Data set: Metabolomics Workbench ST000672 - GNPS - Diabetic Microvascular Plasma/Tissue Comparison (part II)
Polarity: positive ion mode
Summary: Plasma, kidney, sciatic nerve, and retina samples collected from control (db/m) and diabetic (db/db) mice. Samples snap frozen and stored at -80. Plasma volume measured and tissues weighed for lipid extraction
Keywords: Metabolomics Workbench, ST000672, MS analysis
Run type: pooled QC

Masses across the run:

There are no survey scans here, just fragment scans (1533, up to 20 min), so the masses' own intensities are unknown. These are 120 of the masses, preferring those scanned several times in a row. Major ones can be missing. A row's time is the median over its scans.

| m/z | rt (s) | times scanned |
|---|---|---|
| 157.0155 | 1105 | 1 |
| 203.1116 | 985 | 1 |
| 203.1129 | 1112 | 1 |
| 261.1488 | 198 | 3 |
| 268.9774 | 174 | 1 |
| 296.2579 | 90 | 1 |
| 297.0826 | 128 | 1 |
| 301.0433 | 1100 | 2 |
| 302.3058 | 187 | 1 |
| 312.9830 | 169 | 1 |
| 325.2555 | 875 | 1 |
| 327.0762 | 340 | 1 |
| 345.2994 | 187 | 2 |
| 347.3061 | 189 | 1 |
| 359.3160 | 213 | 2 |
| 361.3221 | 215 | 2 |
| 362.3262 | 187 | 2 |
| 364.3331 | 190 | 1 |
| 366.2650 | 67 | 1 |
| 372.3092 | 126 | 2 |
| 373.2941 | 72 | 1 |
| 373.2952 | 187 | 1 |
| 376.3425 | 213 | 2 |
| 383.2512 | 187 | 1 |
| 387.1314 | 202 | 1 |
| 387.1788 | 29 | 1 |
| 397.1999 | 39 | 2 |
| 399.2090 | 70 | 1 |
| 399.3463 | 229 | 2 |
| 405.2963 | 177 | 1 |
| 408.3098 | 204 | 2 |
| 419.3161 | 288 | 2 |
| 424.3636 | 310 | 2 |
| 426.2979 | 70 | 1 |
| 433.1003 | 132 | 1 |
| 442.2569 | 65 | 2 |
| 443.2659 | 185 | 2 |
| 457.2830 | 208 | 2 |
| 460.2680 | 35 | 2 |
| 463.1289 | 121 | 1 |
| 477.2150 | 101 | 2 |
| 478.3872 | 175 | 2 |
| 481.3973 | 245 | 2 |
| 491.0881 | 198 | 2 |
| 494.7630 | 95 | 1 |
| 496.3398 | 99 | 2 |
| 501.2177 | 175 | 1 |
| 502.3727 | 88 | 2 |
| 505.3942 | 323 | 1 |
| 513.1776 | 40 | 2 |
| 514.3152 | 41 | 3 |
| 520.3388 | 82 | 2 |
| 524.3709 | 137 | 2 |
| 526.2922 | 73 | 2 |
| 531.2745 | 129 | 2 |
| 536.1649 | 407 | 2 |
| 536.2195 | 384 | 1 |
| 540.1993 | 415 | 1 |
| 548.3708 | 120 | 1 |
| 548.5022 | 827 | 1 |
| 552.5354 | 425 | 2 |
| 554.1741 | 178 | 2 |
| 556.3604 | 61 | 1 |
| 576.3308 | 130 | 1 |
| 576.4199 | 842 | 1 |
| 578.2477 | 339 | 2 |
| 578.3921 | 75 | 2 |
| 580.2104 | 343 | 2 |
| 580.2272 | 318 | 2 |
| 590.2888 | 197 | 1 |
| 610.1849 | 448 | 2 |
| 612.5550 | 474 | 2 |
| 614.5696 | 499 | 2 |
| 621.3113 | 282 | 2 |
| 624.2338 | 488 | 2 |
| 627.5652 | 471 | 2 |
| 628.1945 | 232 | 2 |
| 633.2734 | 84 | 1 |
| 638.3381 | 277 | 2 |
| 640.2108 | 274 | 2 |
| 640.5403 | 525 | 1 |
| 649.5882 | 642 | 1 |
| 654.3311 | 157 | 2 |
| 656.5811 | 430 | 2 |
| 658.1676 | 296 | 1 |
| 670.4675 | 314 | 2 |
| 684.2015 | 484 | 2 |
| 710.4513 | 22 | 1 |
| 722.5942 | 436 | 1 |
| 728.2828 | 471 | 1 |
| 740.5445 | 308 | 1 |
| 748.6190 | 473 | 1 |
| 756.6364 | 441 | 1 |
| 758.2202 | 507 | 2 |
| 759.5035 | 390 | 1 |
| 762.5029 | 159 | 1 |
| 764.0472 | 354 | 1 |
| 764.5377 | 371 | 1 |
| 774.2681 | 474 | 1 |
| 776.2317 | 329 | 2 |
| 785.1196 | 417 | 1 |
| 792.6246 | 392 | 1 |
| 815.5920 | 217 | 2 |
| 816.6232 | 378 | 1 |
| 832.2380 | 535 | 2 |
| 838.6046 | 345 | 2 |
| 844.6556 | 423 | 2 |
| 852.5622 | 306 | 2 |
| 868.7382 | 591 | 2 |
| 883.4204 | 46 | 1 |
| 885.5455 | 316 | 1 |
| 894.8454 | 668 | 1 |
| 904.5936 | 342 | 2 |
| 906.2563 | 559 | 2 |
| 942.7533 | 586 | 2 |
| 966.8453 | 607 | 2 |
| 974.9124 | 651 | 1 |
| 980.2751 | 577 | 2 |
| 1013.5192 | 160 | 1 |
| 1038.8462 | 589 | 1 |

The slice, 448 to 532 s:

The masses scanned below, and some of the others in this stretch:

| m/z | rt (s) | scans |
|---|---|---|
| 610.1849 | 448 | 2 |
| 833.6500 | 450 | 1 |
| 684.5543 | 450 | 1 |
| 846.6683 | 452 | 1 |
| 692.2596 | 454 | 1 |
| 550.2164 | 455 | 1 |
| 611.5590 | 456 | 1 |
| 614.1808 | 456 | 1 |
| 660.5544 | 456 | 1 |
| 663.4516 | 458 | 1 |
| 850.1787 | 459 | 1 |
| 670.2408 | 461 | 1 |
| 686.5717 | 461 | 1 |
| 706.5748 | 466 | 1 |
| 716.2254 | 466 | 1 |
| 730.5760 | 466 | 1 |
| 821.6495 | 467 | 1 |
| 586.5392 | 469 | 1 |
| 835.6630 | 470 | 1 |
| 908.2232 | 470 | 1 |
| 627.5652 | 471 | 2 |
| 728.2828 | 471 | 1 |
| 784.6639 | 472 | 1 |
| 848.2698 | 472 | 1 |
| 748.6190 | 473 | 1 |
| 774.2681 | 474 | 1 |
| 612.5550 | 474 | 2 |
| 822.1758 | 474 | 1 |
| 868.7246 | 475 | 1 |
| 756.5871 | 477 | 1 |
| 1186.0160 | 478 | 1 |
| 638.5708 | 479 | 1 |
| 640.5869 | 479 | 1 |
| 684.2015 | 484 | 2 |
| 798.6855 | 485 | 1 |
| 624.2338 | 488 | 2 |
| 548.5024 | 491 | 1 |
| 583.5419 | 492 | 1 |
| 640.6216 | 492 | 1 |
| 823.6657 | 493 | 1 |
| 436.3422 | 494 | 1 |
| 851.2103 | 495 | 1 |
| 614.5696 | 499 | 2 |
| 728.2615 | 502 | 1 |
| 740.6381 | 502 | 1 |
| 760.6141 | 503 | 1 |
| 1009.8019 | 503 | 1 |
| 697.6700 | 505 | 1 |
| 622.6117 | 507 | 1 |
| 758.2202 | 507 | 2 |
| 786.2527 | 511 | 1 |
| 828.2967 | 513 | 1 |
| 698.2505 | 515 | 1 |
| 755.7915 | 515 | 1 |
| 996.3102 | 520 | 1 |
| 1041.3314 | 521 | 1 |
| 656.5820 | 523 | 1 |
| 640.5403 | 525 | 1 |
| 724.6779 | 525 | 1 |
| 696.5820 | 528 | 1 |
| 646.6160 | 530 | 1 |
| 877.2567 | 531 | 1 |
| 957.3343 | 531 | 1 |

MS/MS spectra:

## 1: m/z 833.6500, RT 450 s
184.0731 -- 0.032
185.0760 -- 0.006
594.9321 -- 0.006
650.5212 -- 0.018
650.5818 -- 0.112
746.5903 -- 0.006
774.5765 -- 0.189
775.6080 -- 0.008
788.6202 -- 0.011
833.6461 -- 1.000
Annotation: [M+Na]+ of SM 42:3;O2, C47H91N2O6P.
Peak formulas, by exact mass:
- 833.6461: C47H91N2NaO6P+ (precursor)
- 774.5765: C44H82NNaO6P+ loss of C3H9N

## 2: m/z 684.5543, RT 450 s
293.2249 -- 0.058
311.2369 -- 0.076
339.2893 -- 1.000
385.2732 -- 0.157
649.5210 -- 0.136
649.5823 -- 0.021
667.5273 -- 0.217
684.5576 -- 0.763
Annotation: The fragments point to diacylglycerol: DG 18:1_22:6, C43H70O5, [M+NH4]+.
Peak formulas, by exact mass:
- 684.5576: C43H74NO5+ (precursor)
- 667.5273: C43H71O5+ loss of NH3
- 649.5210: C43H69O4+ loss of H2O + NH3
- 385.2732: C25H37O3+
- 339.2893: C21H39O3+
- 311.2369: C22H31O+

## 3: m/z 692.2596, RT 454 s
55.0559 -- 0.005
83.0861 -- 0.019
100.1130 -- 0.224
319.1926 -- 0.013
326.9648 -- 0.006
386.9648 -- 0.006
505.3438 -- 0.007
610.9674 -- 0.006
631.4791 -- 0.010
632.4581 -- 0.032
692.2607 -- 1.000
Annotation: By mass alone: 100.1130 C6H14N+, 83.0861 C6H11+. No formula scored well. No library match.

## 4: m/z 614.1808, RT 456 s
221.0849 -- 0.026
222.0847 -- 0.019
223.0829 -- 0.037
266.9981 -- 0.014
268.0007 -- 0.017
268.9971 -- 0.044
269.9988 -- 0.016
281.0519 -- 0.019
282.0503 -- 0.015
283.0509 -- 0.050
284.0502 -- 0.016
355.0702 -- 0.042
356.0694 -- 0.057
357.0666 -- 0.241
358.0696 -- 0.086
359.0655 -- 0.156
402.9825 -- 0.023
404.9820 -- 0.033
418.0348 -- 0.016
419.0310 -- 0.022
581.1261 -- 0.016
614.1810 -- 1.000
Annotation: Candidate ion formulas, none certain: C25H32N3O15+ 0.14. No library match.

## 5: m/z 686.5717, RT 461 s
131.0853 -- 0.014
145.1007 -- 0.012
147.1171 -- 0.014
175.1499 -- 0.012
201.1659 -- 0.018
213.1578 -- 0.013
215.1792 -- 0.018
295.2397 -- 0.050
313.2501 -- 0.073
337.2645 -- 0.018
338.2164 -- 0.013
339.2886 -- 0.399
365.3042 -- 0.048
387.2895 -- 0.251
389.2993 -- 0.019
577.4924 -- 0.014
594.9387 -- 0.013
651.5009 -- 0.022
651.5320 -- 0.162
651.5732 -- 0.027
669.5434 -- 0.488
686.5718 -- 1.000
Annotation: DG 18:1_22:5, C43H72O5, [M+NH4]+; diacylglycerol by its class-specific fragments.
Peak formulas, by exact mass:
- 686.5718: C43H76NO5+ (precursor)
- 669.5434: C43H73O5+ loss of NH3
- 651.5320: C43H71O4+ loss of H2O + NH3
- 387.2895: C25H39O3+
- 365.3042: C23H41O3+
- 339.2886: C21H39O3+

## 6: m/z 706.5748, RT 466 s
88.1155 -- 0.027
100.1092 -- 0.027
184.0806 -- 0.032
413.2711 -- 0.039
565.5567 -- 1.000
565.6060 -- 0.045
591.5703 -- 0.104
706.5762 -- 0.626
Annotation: Best ion formula, uncertain: C39H81NO7P+. Class: Glycerophospholipids.
Peak formulas, by exact mass:
- 706.5762: C39H81NO7P+ (precursor)
- 565.5567: C37H73O3+ loss of C2H8NO4P

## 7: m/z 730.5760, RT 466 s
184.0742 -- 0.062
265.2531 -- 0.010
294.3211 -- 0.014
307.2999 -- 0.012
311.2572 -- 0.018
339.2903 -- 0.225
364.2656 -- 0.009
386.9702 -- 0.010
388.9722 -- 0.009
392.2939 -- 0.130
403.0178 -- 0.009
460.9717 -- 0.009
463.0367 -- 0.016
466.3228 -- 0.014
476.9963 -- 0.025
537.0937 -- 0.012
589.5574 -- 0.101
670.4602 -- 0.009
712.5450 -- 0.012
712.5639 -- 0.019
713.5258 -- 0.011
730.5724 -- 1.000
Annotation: Composition C41H81NO7P+; not identified further. Class: Glycerophospholipids.
Peak formulas, by exact mass:
- 730.5724: C41H81NO7P+ (precursor)
- 712.5639: C41H79NO6P+ loss of H2O
- 589.5574: C39H73O3+ loss of C2H8NO4P
- 364.2656: C25H34NO+
- 339.2903: C21H39O3+
- 311.2572: C19H35O3+
- 307.2999: C21H39O+
- 265.2531: C18H33O+
- 184.0742: C5H15NO4P+

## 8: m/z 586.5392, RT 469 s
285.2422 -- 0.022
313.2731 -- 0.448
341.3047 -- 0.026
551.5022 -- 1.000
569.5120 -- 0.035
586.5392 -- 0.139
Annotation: Lipid: DG 16:0_16:0 (C35H68O5, [M+NH4]+).
Peak formulas, by exact mass:
- 586.5392: C35H72NO5+ (precursor)
- 551.5022: C35H67O4+ loss of H2O + NH3
- 313.2731: C19H37O3+

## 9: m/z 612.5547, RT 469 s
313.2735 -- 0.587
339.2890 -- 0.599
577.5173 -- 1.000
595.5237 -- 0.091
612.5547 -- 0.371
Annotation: [M+NH4]+ of DG 16:0_18:1, C37H70O5 (rule-based lipid annotation).
Peak formulas, by exact mass:
- 612.5547: C37H74NO5+ (precursor)
- 577.5173: C37H69O4+ loss of H2O + NH3
- 339.2890: C21H39O3+
- 313.2735: C19H37O3+

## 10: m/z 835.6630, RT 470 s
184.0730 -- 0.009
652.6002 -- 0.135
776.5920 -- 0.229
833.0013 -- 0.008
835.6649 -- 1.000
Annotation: [M+Na]+ of SM 42:2;O2, C47H93N2O6P.
Peak formulas, by exact mass:
- 835.6649: C47H93N2NaO6P+ (precursor)
- 776.5920: C44H84NNaO6P+ loss of C3H9N

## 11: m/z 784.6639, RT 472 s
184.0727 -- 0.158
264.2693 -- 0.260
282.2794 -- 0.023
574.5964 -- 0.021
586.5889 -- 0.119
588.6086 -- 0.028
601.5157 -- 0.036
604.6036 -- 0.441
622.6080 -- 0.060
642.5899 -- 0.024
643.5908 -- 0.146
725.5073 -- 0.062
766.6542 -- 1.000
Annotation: Ion C46H90NO8+, likely [M+H]+ of C46H89NO8; structure open. Class: Sphingolipids.
Peak formulas, by exact mass:
- 766.6542: C46H88NO7+ loss of H2O
- 643.5908: C39H79O6+ loss of C7H11NO2
- 604.6036: C40H78NO2+ loss of C6H12O6
- 264.2693: C18H34N+

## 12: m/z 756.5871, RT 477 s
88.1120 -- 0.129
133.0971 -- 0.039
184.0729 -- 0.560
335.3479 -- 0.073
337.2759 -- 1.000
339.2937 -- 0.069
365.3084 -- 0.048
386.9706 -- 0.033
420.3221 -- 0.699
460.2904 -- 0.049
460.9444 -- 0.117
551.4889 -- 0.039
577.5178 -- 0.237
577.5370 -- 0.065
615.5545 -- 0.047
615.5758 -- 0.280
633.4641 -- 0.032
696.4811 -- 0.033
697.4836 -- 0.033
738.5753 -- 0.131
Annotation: Composition C43H83NO7P+; not identified further. Class: Glycerophospholipids.
Peak formulas, by exact mass:
- 615.5758: C41H75O3+ loss of C2H8NO4P
- 577.5178: C37H69O4+ loss of C6H14NO3P
- 420.3221: C22H47NO4P+
- 337.2759: C21H37O3+
- 184.0729: C5H15NO4P+
- 88.1120: C5H14N+

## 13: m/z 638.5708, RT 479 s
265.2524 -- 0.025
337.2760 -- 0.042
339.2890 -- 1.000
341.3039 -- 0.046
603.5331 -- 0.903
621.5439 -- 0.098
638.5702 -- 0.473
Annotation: The fragments point to diacylglycerol: DG 18:1_18:1, C39H72O5, [M+NH4]+.
Peak formulas, by exact mass:
- 638.5702: C39H76NO5+ (precursor)
- 621.5439: C39H73O5+ loss of NH3
- 603.5331: C39H71O4+ loss of H2O + NH3
- 341.3039: C21H41O3+
- 339.2890: C21H39O3+
- 337.2760: C21H37O3+

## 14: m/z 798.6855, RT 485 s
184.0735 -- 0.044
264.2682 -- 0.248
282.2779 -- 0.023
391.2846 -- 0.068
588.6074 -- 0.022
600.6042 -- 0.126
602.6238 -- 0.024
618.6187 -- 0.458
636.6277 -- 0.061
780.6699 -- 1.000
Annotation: Ion C47H92NO8+, likely [M+H]+ of C47H91NO8; structure open. Class: Sphingolipids.
Peak formulas, by exact mass:
- 780.6699: C47H90NO7+ loss of H2O
- 636.6277: C41H82NO3+ loss of C6H10O5
- 618.6187: C41H80NO2+ loss of C6H12O6
- 391.2846: C24H39O4+
- 264.2682: C18H34N+

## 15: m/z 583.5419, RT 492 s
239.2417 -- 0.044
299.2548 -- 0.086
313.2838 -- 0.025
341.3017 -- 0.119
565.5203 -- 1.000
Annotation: Composition C38H72NaO2+; not identified further. This ion alone may not settle the call. Some main peaks are unassigned, so the spectrum may be mixed.

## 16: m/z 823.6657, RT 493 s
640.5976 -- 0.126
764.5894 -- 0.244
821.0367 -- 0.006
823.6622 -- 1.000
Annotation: Ion C46H93N2NaO6P+, likely [M+Na]+ of C46H93N2O6P; structure open. Class: Sphingolipids.
Peak formulas, by exact mass:
- 823.6622: C46H93N2NaO6P+ (precursor)
- 764.5894: C43H84NNaO6P+ loss of C3H9N

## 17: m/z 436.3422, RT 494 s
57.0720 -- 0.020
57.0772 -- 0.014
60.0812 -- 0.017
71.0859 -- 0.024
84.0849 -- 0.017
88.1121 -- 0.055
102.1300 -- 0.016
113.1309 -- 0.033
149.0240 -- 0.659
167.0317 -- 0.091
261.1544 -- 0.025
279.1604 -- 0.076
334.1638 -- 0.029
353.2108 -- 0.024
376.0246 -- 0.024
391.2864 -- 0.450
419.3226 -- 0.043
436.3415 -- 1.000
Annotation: Ion C26H46NO4+, likely [M+NH4]+ of C26H42O4; structure open. Class: Benzene and substituted derivatives.
Peak formulas, by exact mass:
- 436.3415: C26H46NO4+ (precursor)
- 391.2864: C24H39O4+ loss of C2H7N
- 279.1604: C16H23O4+ loss of C10H23N
- 149.0240: C8H5O3+

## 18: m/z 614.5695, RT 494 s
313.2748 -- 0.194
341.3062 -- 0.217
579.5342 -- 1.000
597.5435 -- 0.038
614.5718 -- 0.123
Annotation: Level 3: DG 16:0_18:0 | C37H72O5 | [M+NH4]+.
Peak formulas, by exact mass:
- 614.5718: C37H76NO5+ (precursor)
- 579.5342: C37H71O4+ loss of H2O + NH3
- 341.3062: C21H41O3+
- 313.2748: C19H37O3+

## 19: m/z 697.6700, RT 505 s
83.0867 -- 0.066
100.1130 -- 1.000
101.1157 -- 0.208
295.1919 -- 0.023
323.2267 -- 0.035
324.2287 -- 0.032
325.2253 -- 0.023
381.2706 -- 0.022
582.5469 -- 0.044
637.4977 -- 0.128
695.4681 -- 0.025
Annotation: By mass alone: 100.1130 C6H14N+, 83.0867 C6H11+. No formula scored well. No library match.

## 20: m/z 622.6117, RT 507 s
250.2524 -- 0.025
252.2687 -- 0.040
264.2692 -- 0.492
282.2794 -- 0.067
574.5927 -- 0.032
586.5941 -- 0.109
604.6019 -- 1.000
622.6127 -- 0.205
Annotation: ceramide; Cer 18:1;O2/22:0; C40H79NO3; [M+H]+.
Peak formulas, by exact mass:
- 622.6127: C40H80NO3+ (precursor)
- 604.6019: C40H78NO2+ loss of H2O
- 586.5941: C40H76NO+ loss of 2 H2O
- 282.2794: C18H36NO+
- 264.2692: C18H34N+
- 252.2687: C17H34N+

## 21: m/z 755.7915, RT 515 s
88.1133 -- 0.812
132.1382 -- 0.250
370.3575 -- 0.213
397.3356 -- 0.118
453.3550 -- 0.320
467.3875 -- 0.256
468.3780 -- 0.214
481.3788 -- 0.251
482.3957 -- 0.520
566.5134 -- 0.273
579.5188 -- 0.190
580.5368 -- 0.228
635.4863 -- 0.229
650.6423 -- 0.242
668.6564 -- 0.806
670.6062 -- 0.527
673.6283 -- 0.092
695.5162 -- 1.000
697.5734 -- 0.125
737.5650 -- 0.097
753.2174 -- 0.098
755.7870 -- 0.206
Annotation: By mass alone: 132.1382 C7H18NO+, 88.1133 C5H14N+. No formula scored well. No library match.

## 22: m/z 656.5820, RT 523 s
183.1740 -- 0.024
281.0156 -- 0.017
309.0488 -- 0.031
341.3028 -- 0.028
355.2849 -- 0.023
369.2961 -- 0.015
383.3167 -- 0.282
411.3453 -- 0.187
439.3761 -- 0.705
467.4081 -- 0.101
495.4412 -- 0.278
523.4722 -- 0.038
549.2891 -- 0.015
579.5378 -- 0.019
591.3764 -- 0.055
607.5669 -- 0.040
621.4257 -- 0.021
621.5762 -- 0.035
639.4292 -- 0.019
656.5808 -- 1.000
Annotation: Lipid: TG 36:0 (C39H74O6, [M+NH4]+).
Peak formulas, by exact mass:
- 656.5808: C39H78NO6+ (precursor)
- 523.4722: C33H63O4+ loss of C6H15NO2
- 495.4412: C31H59O4+ loss of C8H19NO2
- 467.4081: C29H55O4+ loss of C10H23NO2
- 439.3761: C27H51O4+
- 411.3453: C25H47O4+
- 383.3167: C23H43O4+

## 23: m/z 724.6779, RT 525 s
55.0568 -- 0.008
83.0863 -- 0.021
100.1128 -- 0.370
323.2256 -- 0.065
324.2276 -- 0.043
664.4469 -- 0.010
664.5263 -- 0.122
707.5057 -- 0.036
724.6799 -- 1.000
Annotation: By mass alone: 100.1128 C6H14N+, 83.0863 C6H11+. No formula scored well. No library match.

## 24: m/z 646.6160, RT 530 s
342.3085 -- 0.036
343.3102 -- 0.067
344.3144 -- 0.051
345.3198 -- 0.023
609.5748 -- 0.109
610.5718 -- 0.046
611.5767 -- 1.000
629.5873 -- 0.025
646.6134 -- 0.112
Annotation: Candidate ion formulas, none certain: C42H80NO3+ 0.26. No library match.

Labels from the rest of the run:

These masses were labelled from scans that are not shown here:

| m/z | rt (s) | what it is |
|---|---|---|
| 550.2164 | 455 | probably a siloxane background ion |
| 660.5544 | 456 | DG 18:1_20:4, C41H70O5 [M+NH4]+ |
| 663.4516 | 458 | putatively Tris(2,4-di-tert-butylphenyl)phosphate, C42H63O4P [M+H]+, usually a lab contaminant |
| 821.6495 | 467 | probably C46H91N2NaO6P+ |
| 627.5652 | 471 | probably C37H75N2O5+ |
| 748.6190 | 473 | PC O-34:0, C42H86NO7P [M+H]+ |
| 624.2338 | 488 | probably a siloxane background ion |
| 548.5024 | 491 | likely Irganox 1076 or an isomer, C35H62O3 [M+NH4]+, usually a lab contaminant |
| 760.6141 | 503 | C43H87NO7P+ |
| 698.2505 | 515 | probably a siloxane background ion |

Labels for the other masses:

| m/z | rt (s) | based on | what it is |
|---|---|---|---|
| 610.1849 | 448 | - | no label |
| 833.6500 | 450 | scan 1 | SM 42:3;O2, C47H91N2O6P [M+Na]+ |
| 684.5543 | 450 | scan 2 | DG 18:1_22:6, C43H70O5 [M+NH4]+ |
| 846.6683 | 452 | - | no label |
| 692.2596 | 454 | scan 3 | no label |
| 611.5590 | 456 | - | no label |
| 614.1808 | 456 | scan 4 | no label |
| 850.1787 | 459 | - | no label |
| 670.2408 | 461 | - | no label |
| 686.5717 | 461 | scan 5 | DG 18:1_22:5, C43H72O5 [M+NH4]+ |
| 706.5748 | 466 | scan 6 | tentatively C39H81NO7P+ |
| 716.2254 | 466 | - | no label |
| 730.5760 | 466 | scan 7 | C41H81NO7P+ |
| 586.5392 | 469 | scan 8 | DG 16:0_16:0, C35H68O5 [M+NH4]+ |
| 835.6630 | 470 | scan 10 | SM 42:2;O2, C47H93N2O6P [M+Na]+ |
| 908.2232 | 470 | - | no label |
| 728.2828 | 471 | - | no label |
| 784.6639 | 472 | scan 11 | probably C46H89NO8 [M+H]+ |
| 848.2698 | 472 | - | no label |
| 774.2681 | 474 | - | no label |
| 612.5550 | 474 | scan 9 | DG 16:0_18:1, C37H70O5 [M+NH4]+ |
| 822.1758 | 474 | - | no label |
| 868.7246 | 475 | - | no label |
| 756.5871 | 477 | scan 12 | C43H83NO7P+ |
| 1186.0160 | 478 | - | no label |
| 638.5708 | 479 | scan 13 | DG 18:1_18:1, C39H72O5 [M+NH4]+ |
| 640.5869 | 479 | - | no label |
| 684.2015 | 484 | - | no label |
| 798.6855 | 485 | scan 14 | probably C47H91NO8 [M+H]+ |
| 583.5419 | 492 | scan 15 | probably C38H72NaO2+ (the spectrum may be mixed) |
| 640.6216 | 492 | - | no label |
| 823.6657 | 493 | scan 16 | probably C46H93N2O6P [M+Na]+ |
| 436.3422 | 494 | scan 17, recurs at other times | probably C26H42O4 [M+NH4]+ (perhaps background, or a peak's tail) |
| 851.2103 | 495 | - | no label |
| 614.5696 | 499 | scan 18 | DG 16:0_18:0, C37H72O5 [M+NH4]+ |
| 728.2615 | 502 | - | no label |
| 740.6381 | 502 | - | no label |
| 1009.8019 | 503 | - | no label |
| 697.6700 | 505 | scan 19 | no label |
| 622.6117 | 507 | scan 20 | Cer 18:1;O2/22:0, C40H79NO3 [M+H]+ |
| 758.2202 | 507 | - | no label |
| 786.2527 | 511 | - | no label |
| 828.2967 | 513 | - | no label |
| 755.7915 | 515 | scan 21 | no label |
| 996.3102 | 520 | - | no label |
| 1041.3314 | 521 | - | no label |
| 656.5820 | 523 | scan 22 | TG 36:0, C39H74O6 [M+NH4]+ |
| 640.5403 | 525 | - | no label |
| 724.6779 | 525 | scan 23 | no label |
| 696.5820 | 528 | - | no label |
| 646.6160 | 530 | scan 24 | no label |
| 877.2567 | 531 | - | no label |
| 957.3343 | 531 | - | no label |